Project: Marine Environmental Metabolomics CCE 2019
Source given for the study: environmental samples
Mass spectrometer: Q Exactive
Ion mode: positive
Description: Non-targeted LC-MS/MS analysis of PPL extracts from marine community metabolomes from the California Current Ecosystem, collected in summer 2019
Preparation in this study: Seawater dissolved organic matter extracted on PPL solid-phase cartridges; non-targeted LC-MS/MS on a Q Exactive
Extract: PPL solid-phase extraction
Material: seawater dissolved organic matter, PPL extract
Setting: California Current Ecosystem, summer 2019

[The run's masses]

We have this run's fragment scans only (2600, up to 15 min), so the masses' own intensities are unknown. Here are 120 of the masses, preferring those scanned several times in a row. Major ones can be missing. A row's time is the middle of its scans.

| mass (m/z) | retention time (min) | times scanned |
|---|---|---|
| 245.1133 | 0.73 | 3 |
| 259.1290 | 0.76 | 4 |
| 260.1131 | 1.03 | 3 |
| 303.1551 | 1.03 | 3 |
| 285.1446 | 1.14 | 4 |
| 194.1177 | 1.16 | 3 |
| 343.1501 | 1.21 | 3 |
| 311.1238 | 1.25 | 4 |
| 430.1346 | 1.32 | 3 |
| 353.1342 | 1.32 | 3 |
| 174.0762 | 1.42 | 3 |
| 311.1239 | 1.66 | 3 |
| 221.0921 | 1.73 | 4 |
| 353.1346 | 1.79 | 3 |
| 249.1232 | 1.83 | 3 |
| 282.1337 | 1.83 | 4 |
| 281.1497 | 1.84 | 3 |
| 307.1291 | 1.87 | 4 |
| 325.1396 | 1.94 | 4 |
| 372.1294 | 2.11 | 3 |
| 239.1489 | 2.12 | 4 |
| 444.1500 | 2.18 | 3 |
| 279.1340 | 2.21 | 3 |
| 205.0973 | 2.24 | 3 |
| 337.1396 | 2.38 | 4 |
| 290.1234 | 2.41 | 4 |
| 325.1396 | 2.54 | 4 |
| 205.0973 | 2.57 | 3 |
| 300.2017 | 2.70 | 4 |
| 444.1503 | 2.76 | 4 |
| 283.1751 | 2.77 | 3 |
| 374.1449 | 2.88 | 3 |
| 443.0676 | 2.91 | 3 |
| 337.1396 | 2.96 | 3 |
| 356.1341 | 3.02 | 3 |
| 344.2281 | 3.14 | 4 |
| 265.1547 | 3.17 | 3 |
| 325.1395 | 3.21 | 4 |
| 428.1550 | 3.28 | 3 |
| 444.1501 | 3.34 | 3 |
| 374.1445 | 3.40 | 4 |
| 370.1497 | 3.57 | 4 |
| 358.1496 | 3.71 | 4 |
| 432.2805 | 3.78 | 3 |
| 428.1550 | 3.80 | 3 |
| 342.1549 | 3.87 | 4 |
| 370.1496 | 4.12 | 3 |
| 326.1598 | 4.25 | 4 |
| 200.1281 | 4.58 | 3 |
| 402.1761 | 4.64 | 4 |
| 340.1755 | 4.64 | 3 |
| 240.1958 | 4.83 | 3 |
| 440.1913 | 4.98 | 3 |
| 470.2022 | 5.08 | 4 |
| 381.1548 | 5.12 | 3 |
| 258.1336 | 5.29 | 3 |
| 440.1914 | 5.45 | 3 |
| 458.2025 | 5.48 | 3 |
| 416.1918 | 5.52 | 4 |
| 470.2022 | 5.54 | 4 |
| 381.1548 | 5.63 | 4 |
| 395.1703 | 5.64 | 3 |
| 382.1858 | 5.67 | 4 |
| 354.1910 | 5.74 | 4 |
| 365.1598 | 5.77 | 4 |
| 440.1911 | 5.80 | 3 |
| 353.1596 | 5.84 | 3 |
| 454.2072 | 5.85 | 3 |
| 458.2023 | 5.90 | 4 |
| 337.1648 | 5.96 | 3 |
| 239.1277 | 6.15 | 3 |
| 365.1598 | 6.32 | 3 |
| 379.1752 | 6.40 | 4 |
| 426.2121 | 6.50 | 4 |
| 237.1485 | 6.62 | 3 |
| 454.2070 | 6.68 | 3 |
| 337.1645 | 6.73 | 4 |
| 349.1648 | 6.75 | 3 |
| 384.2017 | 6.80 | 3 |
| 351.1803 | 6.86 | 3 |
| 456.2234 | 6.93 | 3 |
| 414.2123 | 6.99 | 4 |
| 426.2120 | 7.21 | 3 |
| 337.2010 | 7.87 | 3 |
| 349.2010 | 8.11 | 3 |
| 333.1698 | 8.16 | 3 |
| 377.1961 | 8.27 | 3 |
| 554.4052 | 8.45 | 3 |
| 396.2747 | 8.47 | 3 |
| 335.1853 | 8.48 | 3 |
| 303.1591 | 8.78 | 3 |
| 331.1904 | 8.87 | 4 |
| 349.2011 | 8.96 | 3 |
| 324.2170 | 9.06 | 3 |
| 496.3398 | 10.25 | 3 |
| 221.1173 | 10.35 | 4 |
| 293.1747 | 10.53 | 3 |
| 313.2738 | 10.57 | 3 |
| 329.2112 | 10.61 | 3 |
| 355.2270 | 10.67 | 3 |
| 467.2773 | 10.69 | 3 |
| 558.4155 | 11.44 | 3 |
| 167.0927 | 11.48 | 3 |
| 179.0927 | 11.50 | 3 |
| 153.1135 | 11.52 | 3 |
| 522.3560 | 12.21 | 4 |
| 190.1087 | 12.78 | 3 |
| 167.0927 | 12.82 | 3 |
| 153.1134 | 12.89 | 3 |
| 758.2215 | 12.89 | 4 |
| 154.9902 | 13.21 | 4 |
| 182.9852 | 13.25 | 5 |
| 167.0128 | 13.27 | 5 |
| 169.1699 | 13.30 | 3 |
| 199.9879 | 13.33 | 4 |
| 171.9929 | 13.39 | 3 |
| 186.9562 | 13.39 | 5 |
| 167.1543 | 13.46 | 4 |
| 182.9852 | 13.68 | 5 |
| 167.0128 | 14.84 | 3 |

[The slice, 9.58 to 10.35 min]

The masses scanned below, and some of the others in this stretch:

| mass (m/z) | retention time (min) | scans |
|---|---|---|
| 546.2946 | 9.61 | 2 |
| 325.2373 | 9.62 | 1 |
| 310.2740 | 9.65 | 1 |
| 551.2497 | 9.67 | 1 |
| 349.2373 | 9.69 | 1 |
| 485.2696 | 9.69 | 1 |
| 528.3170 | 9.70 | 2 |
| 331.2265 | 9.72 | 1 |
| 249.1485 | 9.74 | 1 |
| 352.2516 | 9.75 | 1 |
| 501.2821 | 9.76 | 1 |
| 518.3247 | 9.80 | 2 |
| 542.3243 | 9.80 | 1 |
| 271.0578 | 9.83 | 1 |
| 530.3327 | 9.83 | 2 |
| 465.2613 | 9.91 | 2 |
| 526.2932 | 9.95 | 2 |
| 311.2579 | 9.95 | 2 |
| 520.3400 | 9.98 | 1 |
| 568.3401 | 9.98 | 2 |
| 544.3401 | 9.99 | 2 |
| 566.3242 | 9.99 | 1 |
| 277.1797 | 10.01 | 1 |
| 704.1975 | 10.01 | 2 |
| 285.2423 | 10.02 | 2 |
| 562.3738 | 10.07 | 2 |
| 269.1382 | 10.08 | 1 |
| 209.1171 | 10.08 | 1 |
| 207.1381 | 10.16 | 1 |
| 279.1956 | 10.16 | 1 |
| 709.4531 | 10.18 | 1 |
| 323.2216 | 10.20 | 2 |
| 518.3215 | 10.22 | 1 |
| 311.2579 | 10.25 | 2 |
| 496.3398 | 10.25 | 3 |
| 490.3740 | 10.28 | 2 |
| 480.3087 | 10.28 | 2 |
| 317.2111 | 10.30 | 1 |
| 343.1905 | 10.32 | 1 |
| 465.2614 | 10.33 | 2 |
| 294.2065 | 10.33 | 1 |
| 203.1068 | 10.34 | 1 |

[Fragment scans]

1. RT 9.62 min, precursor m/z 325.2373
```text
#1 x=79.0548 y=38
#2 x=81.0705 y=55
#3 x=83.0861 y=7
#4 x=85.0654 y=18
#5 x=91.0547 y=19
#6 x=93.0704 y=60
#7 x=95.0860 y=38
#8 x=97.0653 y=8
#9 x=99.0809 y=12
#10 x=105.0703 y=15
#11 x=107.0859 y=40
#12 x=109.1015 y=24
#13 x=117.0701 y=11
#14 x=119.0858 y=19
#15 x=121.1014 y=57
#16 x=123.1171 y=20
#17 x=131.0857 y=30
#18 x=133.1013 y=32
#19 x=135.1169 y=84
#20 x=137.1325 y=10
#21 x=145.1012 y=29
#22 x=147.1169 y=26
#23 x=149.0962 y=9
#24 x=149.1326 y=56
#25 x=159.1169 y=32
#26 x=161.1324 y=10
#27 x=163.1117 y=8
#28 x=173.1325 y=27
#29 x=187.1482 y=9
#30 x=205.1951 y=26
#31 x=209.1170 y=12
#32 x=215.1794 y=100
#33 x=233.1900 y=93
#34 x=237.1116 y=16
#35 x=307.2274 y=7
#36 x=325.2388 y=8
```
Ion formula C19H33O4+; adduct and structure open.
Peak formulas, by exact mass: 79.0548 = C6H7+ | 81.0705 = C6H9+ | 83.0861 = C6H11+ | 85.0654 = C5H9O+ | 91.0547 = C7H7+ | 93.0704 = C7H9+ | 95.0860 = C7H11+ | 97.0653 = C6H9O+ | 99.0809 = C6H11O+ | 105.0703 = C8H9+ | 107.0859 = C8H11+ | 109.1015 = C8H13+ | 117.0701 = C9H9+ | 119.0858 = C9H11+ | 123.1171 = C9H15+ | 131.0857 = C10H11+ | 135.1169 = C10H15+ | 137.1325 = C10H17+ | 147.1169 = C11H15+ | 149.0962 = C10H13O+ | 149.1326 = C11H17+ | 159.1169 = C12H15+ | 161.1324 = C12H17+ | 163.1117 = C11H15O+ | 173.1325 = C13H17+ | 205.1951 = C15H25+ | 209.1170 = C12H17O3+ | 215.1794 = C16H23+ | 233.1900 = C16H25O+ | 307.2274 = C19H31O3+ | 325.2388 = C19H33O4+ precursor

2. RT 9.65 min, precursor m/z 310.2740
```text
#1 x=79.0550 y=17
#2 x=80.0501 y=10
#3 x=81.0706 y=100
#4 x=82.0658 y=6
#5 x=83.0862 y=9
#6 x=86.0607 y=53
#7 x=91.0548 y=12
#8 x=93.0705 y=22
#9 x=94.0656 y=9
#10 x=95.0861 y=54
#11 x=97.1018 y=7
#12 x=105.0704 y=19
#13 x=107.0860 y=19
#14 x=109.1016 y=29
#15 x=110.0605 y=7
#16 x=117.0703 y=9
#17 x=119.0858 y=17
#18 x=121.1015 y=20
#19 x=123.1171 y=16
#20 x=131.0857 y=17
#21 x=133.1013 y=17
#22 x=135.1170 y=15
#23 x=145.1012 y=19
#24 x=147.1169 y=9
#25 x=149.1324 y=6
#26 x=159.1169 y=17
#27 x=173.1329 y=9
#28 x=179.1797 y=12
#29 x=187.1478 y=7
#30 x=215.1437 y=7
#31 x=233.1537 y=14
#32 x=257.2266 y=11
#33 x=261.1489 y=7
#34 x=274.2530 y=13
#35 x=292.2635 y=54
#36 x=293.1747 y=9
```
Ion formula C19H36NO2+; adduct and structure open.
Peak formulas, by exact mass: 79.0550 = C6H7+ | 80.0501 = C5H6N+ | 81.0706 = C6H9+ | 82.0658 = C5H8N+ | 83.0862 = C6H11+ | 86.0607 = C4H8NO+ | 91.0548 = C7H7+ | 93.0705 = C7H9+ | 94.0656 = C6H8N+ | 95.0861 = C7H11+ | 97.1018 = C7H13+ | 105.0704 = C8H9+ | 107.0860 = C8H11+ | 109.1016 = C8H13+ | 110.0605 = C6H8NO+ | 117.0703 = C9H9+ | 119.0858 = C9H11+ | 123.1171 = C9H15+ | 131.0857 = C10H11+ | 135.1170 = C10H15+ | 147.1169 = C11H15+ | 149.1324 = C11H17+ | 159.1169 = C12H15+ | 179.1797 = C13H23+ | 257.2266 = C19H29+ | 274.2530 = C19H32N+ | 292.2635 = C19H34NO+

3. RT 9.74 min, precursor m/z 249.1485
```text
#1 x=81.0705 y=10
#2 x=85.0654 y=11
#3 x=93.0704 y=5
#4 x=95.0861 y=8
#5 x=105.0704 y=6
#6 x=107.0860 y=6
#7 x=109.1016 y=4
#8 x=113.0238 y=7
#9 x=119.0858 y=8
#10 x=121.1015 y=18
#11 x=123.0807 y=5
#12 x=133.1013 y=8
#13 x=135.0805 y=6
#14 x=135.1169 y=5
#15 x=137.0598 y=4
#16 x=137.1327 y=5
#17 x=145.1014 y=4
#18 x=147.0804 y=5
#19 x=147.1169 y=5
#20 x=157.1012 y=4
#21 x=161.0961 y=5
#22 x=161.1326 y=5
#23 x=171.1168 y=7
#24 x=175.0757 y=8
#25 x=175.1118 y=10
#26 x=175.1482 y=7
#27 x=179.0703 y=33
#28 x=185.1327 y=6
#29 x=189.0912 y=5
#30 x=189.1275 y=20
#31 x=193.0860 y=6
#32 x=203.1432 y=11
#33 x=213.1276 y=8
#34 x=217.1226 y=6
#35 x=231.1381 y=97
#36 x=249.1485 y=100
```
Ion C15H21O3+, likely [M+H]+ of C15H20O3; structure open.
Peak formulas, by exact mass: 81.0705 = C6H9+ | 85.0654 = C5H9O+ | 93.0704 = C7H9+ | 95.0861 = C7H11+ | 105.0704 = C8H9+ | 107.0860 = C8H11+ | 109.1016 = C8H13+ | 113.0238 = C5H5O3+ | 119.0858 = C9H11+ | 123.0807 = C8H11O+ | 135.0805 = C9H11O+ | 135.1169 = C10H15+ | 137.0598 = C8H9O2+ | 137.1327 = C10H17+ | 147.0804 = C10H11O+ | 147.1169 = C11H15+ | 157.1012 = C12H13+ | 161.0961 = C11H13O+ | 161.1326 = C12H17+ | 171.1168 = C13H15+ | 175.0757 = C11H11O2+ | 175.1118 = C12H15O+ | 175.1482 = C13H19+ | 179.0703 = C10H11O3+ | 185.1327 = C14H17+ | 189.0912 = C12H13O2+ | 189.1275 = C13H17O+ | 193.0860 = C11H13O3+ | 203.1432 = C14H19O+ | 213.1276 = C15H17O+ | 217.1226 = C14H17O2+ | 231.1381 = C15H19O2+ | 249.1485 = C15H21O3+ precursor

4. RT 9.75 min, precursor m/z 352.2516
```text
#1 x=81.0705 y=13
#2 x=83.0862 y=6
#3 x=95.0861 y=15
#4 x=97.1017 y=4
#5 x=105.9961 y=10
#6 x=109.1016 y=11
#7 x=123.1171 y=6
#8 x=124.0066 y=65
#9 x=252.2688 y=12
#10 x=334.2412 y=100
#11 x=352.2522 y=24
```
Ion C17H38NO4S+, likely [M+H]+ of C17H37NO4S; structure open. Class: Organic sulfonic acids and derivatives.
Peak formulas, by exact mass: 81.0705 = C6H9+ | 83.0862 = C6H11+ | 95.0861 = C7H11+ | 97.1017 = C7H13+ | 105.9961 = C2H4NO2S+ | 109.1016 = C8H13+ | 123.1171 = C9H15+ | 124.0066 = C2H6NO3S+ | 252.2688 = C17H34N+ | 334.2412 = C17H36NO3S+ | 352.2522 = C17H38NO4S+ precursor

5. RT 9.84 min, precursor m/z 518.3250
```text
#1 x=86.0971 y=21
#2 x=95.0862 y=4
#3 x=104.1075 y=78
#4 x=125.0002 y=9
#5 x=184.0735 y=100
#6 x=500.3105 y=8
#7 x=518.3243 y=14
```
lysophosphatidylcholine; LPC 18:3; C26H48NO7P; [M+H]+.
Peak formulas, by exact mass: 86.0971 = C5H12N+ | 95.0862 = C7H11+ | 104.1075 = C5H14NO+ | 125.0002 = C2H6O4P+ | 184.0735 = C5H15NO4P+ | 518.3243 = C26H49NO7P+ precursor

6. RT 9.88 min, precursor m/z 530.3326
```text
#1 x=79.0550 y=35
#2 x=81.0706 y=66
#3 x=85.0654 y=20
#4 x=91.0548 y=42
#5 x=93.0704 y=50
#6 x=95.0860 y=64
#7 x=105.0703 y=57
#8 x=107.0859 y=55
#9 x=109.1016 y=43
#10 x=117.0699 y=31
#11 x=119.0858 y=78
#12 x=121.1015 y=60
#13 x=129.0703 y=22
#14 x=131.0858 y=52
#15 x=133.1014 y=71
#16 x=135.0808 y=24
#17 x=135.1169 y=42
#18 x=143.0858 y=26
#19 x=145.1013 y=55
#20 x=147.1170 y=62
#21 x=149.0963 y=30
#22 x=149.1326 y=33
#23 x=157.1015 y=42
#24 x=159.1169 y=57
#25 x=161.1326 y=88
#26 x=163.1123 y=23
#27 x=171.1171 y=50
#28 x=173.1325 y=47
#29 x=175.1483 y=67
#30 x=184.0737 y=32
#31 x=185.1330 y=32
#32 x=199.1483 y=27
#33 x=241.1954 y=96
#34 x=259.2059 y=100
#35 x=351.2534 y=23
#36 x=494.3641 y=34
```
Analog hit: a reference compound | C=C1C(OC2OC(CO)C(O)C(O)C2O)CC2C(C)(C)C(O)CCC2(C)C1CCC(C)=CCO | [M+NH4]+ | delta +27.9949 | +CO. Likely C27H44O9, observed as [M+NH4]+. The scaffold is a hypothesis.
Peak formulas, by exact mass: 79.0550 = C6H7+ | 81.0706 = C6H9+ | 91.0548 = C7H7+ | 93.0704 = C7H9+ | 95.0860 = C7H11+ | 105.0703 = C8H9+ | 107.0859 = C8H11+ | 109.1016 = C8H13+ | 117.0699 = C9H9+ | 119.0858 = C9H11+ | 129.0703 = C10H9+ | 131.0858 = C10H11+ | 135.0808 = C9H11O+ | 135.1169 = C10H15+ | 143.0858 = C11H11+ | 147.1170 = C11H15+ | 149.0963 = C10H13O+ | 149.1326 = C11H17+ | 157.1015 = C12H13+ | 159.1169 = C12H15+ | 161.1326 = C12H17+ | 163.1123 = C11H15O+ | 171.1171 = C13H15+ | 173.1325 = C13H17+ | 175.1483 = C13H19+ | 185.1330 = C14H17+ | 199.1483 = C15H19+ | 241.1954 = C18H25+

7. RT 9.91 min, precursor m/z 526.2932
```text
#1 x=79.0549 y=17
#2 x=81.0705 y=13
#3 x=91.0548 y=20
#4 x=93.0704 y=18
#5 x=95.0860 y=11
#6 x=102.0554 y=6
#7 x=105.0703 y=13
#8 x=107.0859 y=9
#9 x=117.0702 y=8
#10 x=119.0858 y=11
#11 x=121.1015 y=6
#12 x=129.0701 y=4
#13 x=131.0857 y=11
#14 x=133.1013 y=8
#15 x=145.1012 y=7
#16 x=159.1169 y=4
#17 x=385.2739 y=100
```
Fragments are those of a lysophosphatidylethanolamine. Mass fits LPE 22:6, C27H44NO7P, as [M+H]+. The chain is known only by its carbons and double bonds.
Peak formulas, by exact mass: 79.0549 = C6H7+ | 81.0705 = C6H9+ | 91.0548 = C7H7+ | 93.0704 = C7H9+ | 95.0860 = C7H11+ | 102.0554 = C4H8NO2+ | 105.0703 = C8H9+ | 107.0859 = C8H11+ | 117.0702 = C9H9+ | 119.0858 = C9H11+ | 129.0701 = C10H9+ | 131.0857 = C10H11+ | 159.1169 = C12H15+ | 385.2739 = C25H37O3+

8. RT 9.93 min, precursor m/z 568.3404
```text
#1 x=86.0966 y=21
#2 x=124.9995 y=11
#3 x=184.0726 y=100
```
Ion formula C30H51NO7P+; adduct and structure open. Class: Glycerophospholipids.
Peak formulas, by exact mass: 86.0966 = C5H12N+ | 124.9995 = C2H6O4P+

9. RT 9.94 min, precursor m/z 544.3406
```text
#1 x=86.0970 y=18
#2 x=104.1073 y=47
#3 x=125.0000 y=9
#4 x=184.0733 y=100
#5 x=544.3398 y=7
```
LPC 20:4, C28H50NO7P, [M+H]+; lysophosphatidylcholine by its class-specific fragments.
Peak formulas, by exact mass: 86.0970 = C5H12N+ | 104.1073 = C5H14NO+ | 125.0000 = C2H6O4P+ | 184.0733 = C5H15NO4P+ | 544.3398 = C28H51NO7P+ precursor

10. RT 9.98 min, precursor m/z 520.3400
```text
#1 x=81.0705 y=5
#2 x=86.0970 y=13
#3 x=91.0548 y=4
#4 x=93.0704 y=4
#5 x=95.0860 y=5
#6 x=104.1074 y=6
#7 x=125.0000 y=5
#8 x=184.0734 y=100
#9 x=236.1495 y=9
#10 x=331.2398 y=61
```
LPC 18:2, C26H50NO7P, [M+H]+; lysophosphatidylcholine by its class-specific fragments.
Peak formulas, by exact mass: 81.0705 = C6H9+ | 86.0970 = C5H12N+ | 91.0548 = C7H7+ | 93.0704 = C7H9+ | 95.0860 = C7H11+ | 104.1074 = C5H14NO+ | 125.0000 = C2H6O4P+ | 184.0734 = C5H15NO4P+ | 331.2398 = C18H36O3P+

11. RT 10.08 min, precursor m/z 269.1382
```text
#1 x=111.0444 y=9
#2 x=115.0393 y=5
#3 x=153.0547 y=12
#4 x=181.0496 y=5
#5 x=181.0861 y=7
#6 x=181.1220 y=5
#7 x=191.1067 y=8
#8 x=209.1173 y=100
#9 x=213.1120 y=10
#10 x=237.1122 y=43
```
Ion formula C14H21O5+; adduct and structure open.
Peak formulas, by exact mass: 111.0444 = C6H7O2+ | 115.0393 = C5H7O3+ | 153.0547 = C8H9O3+ | 181.0496 = C9H9O4+ | 181.0861 = C10H13O3+ | 181.1220 = C11H17O2+ | 191.1067 = C12H15O2+ | 209.1173 = C12H17O3+ | 213.1120 = C11H17O4+ | 237.1122 = C13H17O4+

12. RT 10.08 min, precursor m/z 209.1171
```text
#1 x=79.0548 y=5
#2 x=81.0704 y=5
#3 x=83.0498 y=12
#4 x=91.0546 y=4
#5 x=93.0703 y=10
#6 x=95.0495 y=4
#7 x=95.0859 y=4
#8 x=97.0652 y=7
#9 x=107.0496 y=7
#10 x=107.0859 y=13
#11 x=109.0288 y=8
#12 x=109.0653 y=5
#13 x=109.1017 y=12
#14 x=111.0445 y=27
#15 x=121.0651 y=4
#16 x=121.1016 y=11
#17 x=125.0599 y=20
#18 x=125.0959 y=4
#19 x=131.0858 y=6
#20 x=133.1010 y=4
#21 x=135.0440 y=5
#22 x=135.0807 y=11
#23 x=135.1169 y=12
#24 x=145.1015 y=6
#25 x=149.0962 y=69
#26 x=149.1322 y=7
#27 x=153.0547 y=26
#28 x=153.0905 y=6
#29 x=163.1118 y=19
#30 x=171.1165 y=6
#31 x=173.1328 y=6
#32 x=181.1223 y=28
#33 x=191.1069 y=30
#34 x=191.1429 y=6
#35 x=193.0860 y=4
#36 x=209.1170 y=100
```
Ion formula C12H17O3+; adduct and structure open.
Peak formulas, by exact mass: 79.0548 = C6H7+ | 81.0704 = C6H9+ | 83.0498 = C5H7O+ | 91.0546 = C7H7+ | 93.0703 = C7H9+ | 95.0495 = C6H7O+ | 95.0859 = C7H11+ | 97.0652 = C6H9O+ | 107.0496 = C7H7O+ | 107.0859 = C8H11+ | 109.0288 = C6H5O2+ | 109.0653 = C7H9O+ | 109.1017 = C8H13+ | 111.0445 = C6H7O2+ | 121.0651 = C8H9O+ | 125.0599 = C7H9O2+ | 125.0959 = C8H13O+ | 131.0858 = C10H11+ | 135.0440 = C8H7O2+ | 135.0807 = C9H11O+ | 135.1169 = C10H15+ | 149.0962 = C10H13O+ | 153.0547 = C8H9O3+ | 153.0905 = C9H13O2+ | 163.1118 = C11H15O+ | 181.1223 = C11H17O2+ | 191.1069 = C12H15O2+ | 193.0860 = C11H13O3+ | 209.1170 = C12H17O3+ precursor

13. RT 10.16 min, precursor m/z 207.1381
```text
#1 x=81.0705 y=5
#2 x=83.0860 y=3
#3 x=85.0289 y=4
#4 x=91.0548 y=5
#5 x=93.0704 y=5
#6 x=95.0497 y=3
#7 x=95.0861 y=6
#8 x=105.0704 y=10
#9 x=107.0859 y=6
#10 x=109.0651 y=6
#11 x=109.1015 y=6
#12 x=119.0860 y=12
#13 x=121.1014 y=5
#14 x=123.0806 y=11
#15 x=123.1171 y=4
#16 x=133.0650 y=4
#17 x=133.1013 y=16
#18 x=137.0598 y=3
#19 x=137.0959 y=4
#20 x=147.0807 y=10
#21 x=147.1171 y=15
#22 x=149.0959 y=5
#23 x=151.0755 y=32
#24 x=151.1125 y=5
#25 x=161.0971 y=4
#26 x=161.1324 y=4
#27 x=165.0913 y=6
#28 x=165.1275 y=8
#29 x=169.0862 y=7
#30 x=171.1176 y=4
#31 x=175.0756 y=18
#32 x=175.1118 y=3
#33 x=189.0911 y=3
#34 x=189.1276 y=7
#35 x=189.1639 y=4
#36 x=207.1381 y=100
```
Ion formula C13H19O2+; adduct and structure open.
Ranked candidates for C13H18O2 [M+H]+: 4-oxo-4-(2,6,6-trimethylcyclohexen-1-yl)but-2-enal, CC1=C(C(=O)C=CC=O)C(C)(C)CCC1 (0.04) | 3,5,5-trimethyl-4-[(E)-3-oxobut-1-enyl]cyclohex-3-en-1-one, CC(=O)C=CC1=C(C)CC(=O)CC1(C)C (0.04) | 4-Oxo-b-ionone, CC(=O)C=CC1=C(C)C(=O)CCC1(C)C (0.03) | not listed (0.89)
Peak formulas, by exact mass: 81.0705 = C6H9+ | 83.0860 = C6H11+ | 85.0289 = C4H5O2+ | 91.0548 = C7H7+ | 93.0704 = C7H9+ | 95.0497 = C6H7O+ | 95.0861 = C7H11+ | 105.0704 = C8H9+ | 107.0859 = C8H11+ | 109.0651 = C7H9O+ | 109.1015 = C8H13+ | 119.0860 = C9H11+ | 123.0806 = C8H11O+ | 123.1171 = C9H15+ | 133.0650 = C9H9O+ | 137.0598 = C8H9O2+ | 137.0959 = C9H13O+ | 147.0807 = C10H11O+ | 147.1171 = C11H15+ | 149.0959 = C10H13O+ | 151.0755 = C9H11O2+ | 151.1125 = C10H15O+ | 161.0971 = C11H13O+ | 161.1324 = C12H17+ | 165.0913 = C10H13O2+ | 165.1275 = C11H17O+ | 171.1176 = C13H15+ | 175.1118 = C12H15O+ | 189.1276 = C13H17O+ | 207.1381 = C13H19O2+ precursor

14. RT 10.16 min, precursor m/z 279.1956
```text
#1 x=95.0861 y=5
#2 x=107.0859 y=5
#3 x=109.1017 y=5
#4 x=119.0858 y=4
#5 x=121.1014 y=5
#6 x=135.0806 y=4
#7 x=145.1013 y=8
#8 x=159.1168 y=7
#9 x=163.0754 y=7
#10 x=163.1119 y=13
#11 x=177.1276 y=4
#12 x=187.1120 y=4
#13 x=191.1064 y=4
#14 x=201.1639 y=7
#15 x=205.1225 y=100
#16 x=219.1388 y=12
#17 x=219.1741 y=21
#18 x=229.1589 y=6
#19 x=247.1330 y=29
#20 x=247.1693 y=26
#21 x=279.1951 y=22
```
Ion formula C17H27O3+; adduct and structure open.
Peak formulas, by exact mass: 95.0861 = C7H11+ | 107.0859 = C8H11+ | 109.1017 = C8H13+ | 119.0858 = C9H11+ | 135.0806 = C9H11O+ | 159.1168 = C12H15+ | 163.0754 = C10H11O2+ | 163.1119 = C11H15O+ | 177.1276 = C12H17O+ | 191.1064 = C12H15O2+ | 201.1639 = C15H21+ | 205.1225 = C13H17O2+ | 219.1388 = C14H19O2+ | 219.1741 = C15H23O+ | 229.1589 = C16H21O+ | 247.1693 = C16H23O2+ | 279.1951 = C17H27O3+ precursor

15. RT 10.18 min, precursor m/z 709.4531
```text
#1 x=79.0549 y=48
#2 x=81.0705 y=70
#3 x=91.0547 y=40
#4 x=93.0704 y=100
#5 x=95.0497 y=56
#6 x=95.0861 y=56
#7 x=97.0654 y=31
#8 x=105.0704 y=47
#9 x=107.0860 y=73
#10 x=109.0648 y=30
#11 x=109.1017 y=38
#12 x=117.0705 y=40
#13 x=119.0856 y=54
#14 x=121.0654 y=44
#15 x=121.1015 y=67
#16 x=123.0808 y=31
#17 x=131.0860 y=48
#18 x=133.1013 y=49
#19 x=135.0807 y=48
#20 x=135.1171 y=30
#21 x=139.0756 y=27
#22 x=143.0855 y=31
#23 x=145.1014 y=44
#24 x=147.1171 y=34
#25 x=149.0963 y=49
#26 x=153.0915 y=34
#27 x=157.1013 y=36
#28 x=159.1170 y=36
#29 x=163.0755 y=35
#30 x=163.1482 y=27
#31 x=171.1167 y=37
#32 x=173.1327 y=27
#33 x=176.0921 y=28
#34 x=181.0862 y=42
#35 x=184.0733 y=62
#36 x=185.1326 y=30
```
Small ions: 173.1327 C13H17+, 171.1167 C13H15+, 163.1482 C12H19+, 159.1170 C12H15+, 157.1013 C12H13+, 153.0915 C9H13O2+, 149.0963 C10H13O+, 147.1171 C11H15+, 143.0855 C11H11+, 139.0756 C8H11O2+, 135.1171 C10H15+, 135.0807 C9H11O+, 131.0860 C10H11+, 123.0808 C8H11O+, 121.0654 C8H9O+, 119.0856 C9H11+, 117.0705 C9H9+, 109.1017 C8H13+, 109.0648 C7H9O+, 107.0860 C8H11+, 105.0704 C8H9+, 97.0654 C6H9O+, 95.0861 C7H11+, 95.0497 C6H7O+, 93.0704 C7H9+, 91.0547 C7H7+, 81.0705 C6H9+. No formula scored well. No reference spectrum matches.

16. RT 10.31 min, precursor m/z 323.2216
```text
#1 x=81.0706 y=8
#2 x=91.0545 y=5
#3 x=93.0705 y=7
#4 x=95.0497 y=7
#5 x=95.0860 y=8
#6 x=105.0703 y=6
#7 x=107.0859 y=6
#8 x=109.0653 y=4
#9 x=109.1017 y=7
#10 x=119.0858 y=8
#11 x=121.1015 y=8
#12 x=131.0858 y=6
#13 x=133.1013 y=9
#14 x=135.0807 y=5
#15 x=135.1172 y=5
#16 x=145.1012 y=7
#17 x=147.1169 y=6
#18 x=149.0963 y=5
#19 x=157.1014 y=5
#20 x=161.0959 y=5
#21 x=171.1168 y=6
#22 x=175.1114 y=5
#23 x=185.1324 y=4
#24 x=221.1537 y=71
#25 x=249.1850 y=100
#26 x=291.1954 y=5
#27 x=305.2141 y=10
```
Level 3: related to the [M+H-H2O]+ ion of Walleminone, C=C1CC(O)C(O)C(C)C(=O)CC2C1CC2(C)C, with +C4H8O2 (+88.0524 Da). That gives C19H31O4+. Treat the relationship as a lead only.
Peak formulas, by exact mass: 81.0706 = C6H9+ | 91.0545 = C7H7+ | 93.0705 = C7H9+ | 95.0860 = C7H11+ | 105.0703 = C8H9+ | 107.0859 = C8H11+ | 109.0653 = C7H9O+ | 109.1017 = C8H13+ | 119.0858 = C9H11+ | 131.0858 = C10H11+ | 135.0807 = C9H11O+ | 135.1172 = C10H15+ | 147.1169 = C11H15+ | 157.1014 = C12H13+ | 161.0959 = C11H13O+ | 171.1168 = C13H15+ | 175.1114 = C12H15O+ | 221.1537 = C14H21O2+ | 249.1850 = C16H25O2+

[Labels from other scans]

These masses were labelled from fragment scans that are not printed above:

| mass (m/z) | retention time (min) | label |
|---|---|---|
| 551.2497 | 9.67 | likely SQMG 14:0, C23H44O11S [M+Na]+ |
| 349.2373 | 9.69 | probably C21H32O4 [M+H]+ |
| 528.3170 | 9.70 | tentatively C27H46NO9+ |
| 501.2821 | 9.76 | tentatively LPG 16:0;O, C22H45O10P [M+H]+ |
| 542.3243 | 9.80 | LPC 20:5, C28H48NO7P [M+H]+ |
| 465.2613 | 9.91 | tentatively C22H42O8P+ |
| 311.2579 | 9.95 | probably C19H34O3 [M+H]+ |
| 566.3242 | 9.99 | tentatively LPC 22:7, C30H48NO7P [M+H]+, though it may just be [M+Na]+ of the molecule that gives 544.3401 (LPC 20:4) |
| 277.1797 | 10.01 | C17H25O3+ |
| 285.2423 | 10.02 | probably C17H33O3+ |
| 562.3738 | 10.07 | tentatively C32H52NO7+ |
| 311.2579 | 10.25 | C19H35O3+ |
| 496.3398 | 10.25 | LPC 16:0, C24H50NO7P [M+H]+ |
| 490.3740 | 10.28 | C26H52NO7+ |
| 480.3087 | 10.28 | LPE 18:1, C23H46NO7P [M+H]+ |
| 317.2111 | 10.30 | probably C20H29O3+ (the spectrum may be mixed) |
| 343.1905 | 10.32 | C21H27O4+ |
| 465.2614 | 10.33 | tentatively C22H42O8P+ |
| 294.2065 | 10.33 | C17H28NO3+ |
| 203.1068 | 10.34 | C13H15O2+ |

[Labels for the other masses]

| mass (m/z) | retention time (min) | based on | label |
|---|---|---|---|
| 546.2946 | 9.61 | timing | probably [M+NH4]+ of the molecule that gives 551.2497 (likely SQMG 14:0) |
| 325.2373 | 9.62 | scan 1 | C19H33O4+ |
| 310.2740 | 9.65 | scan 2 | C19H36NO2+ |
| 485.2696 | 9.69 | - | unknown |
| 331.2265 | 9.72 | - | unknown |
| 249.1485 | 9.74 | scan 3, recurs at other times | probably C15H20O3 [M+H]+ (perhaps background, or a peak's tail) |
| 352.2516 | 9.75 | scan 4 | probably C17H37NO4S [M+H]+ |
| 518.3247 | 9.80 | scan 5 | LPC 18:3, C26H48NO7P [M+H]+ |
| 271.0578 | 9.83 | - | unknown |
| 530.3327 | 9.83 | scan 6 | probably C27H44O9 [M+NH4]+ |
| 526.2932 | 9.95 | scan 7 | LPE 22:6, C27H44NO7P [M+H]+ |
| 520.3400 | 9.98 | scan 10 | LPC 18:2, C26H50NO7P [M+H]+ |
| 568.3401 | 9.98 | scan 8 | C30H51NO7P+ |
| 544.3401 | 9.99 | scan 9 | LPC 20:4, C28H50NO7P [M+H]+ |
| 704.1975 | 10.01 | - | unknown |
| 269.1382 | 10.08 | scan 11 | C14H21O5+ |
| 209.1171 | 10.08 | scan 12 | C12H17O3+ |
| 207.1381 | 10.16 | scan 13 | C13H19O2+ |
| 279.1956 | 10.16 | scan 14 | C17H27O3+ |
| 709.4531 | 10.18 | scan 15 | unknown |
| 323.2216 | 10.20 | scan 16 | C19H31O4+ |
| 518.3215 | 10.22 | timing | probably [M+Na]+ of the molecule that gives 496.3398 (LPC 16:0) |

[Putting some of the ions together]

- At 9.67 min, 2 masses probably come from one molecule, likely SQMG 14:0 (C23H44O11S): 551.2497 [M+Na]+ and 546.2946 [M+NH4]+.
- At 10.25 min, 2 masses probably come from one molecule, LPC 16:0 (C24H50NO7P): 496.3398 [M+H]+ and 518.3215 [M+Na]+.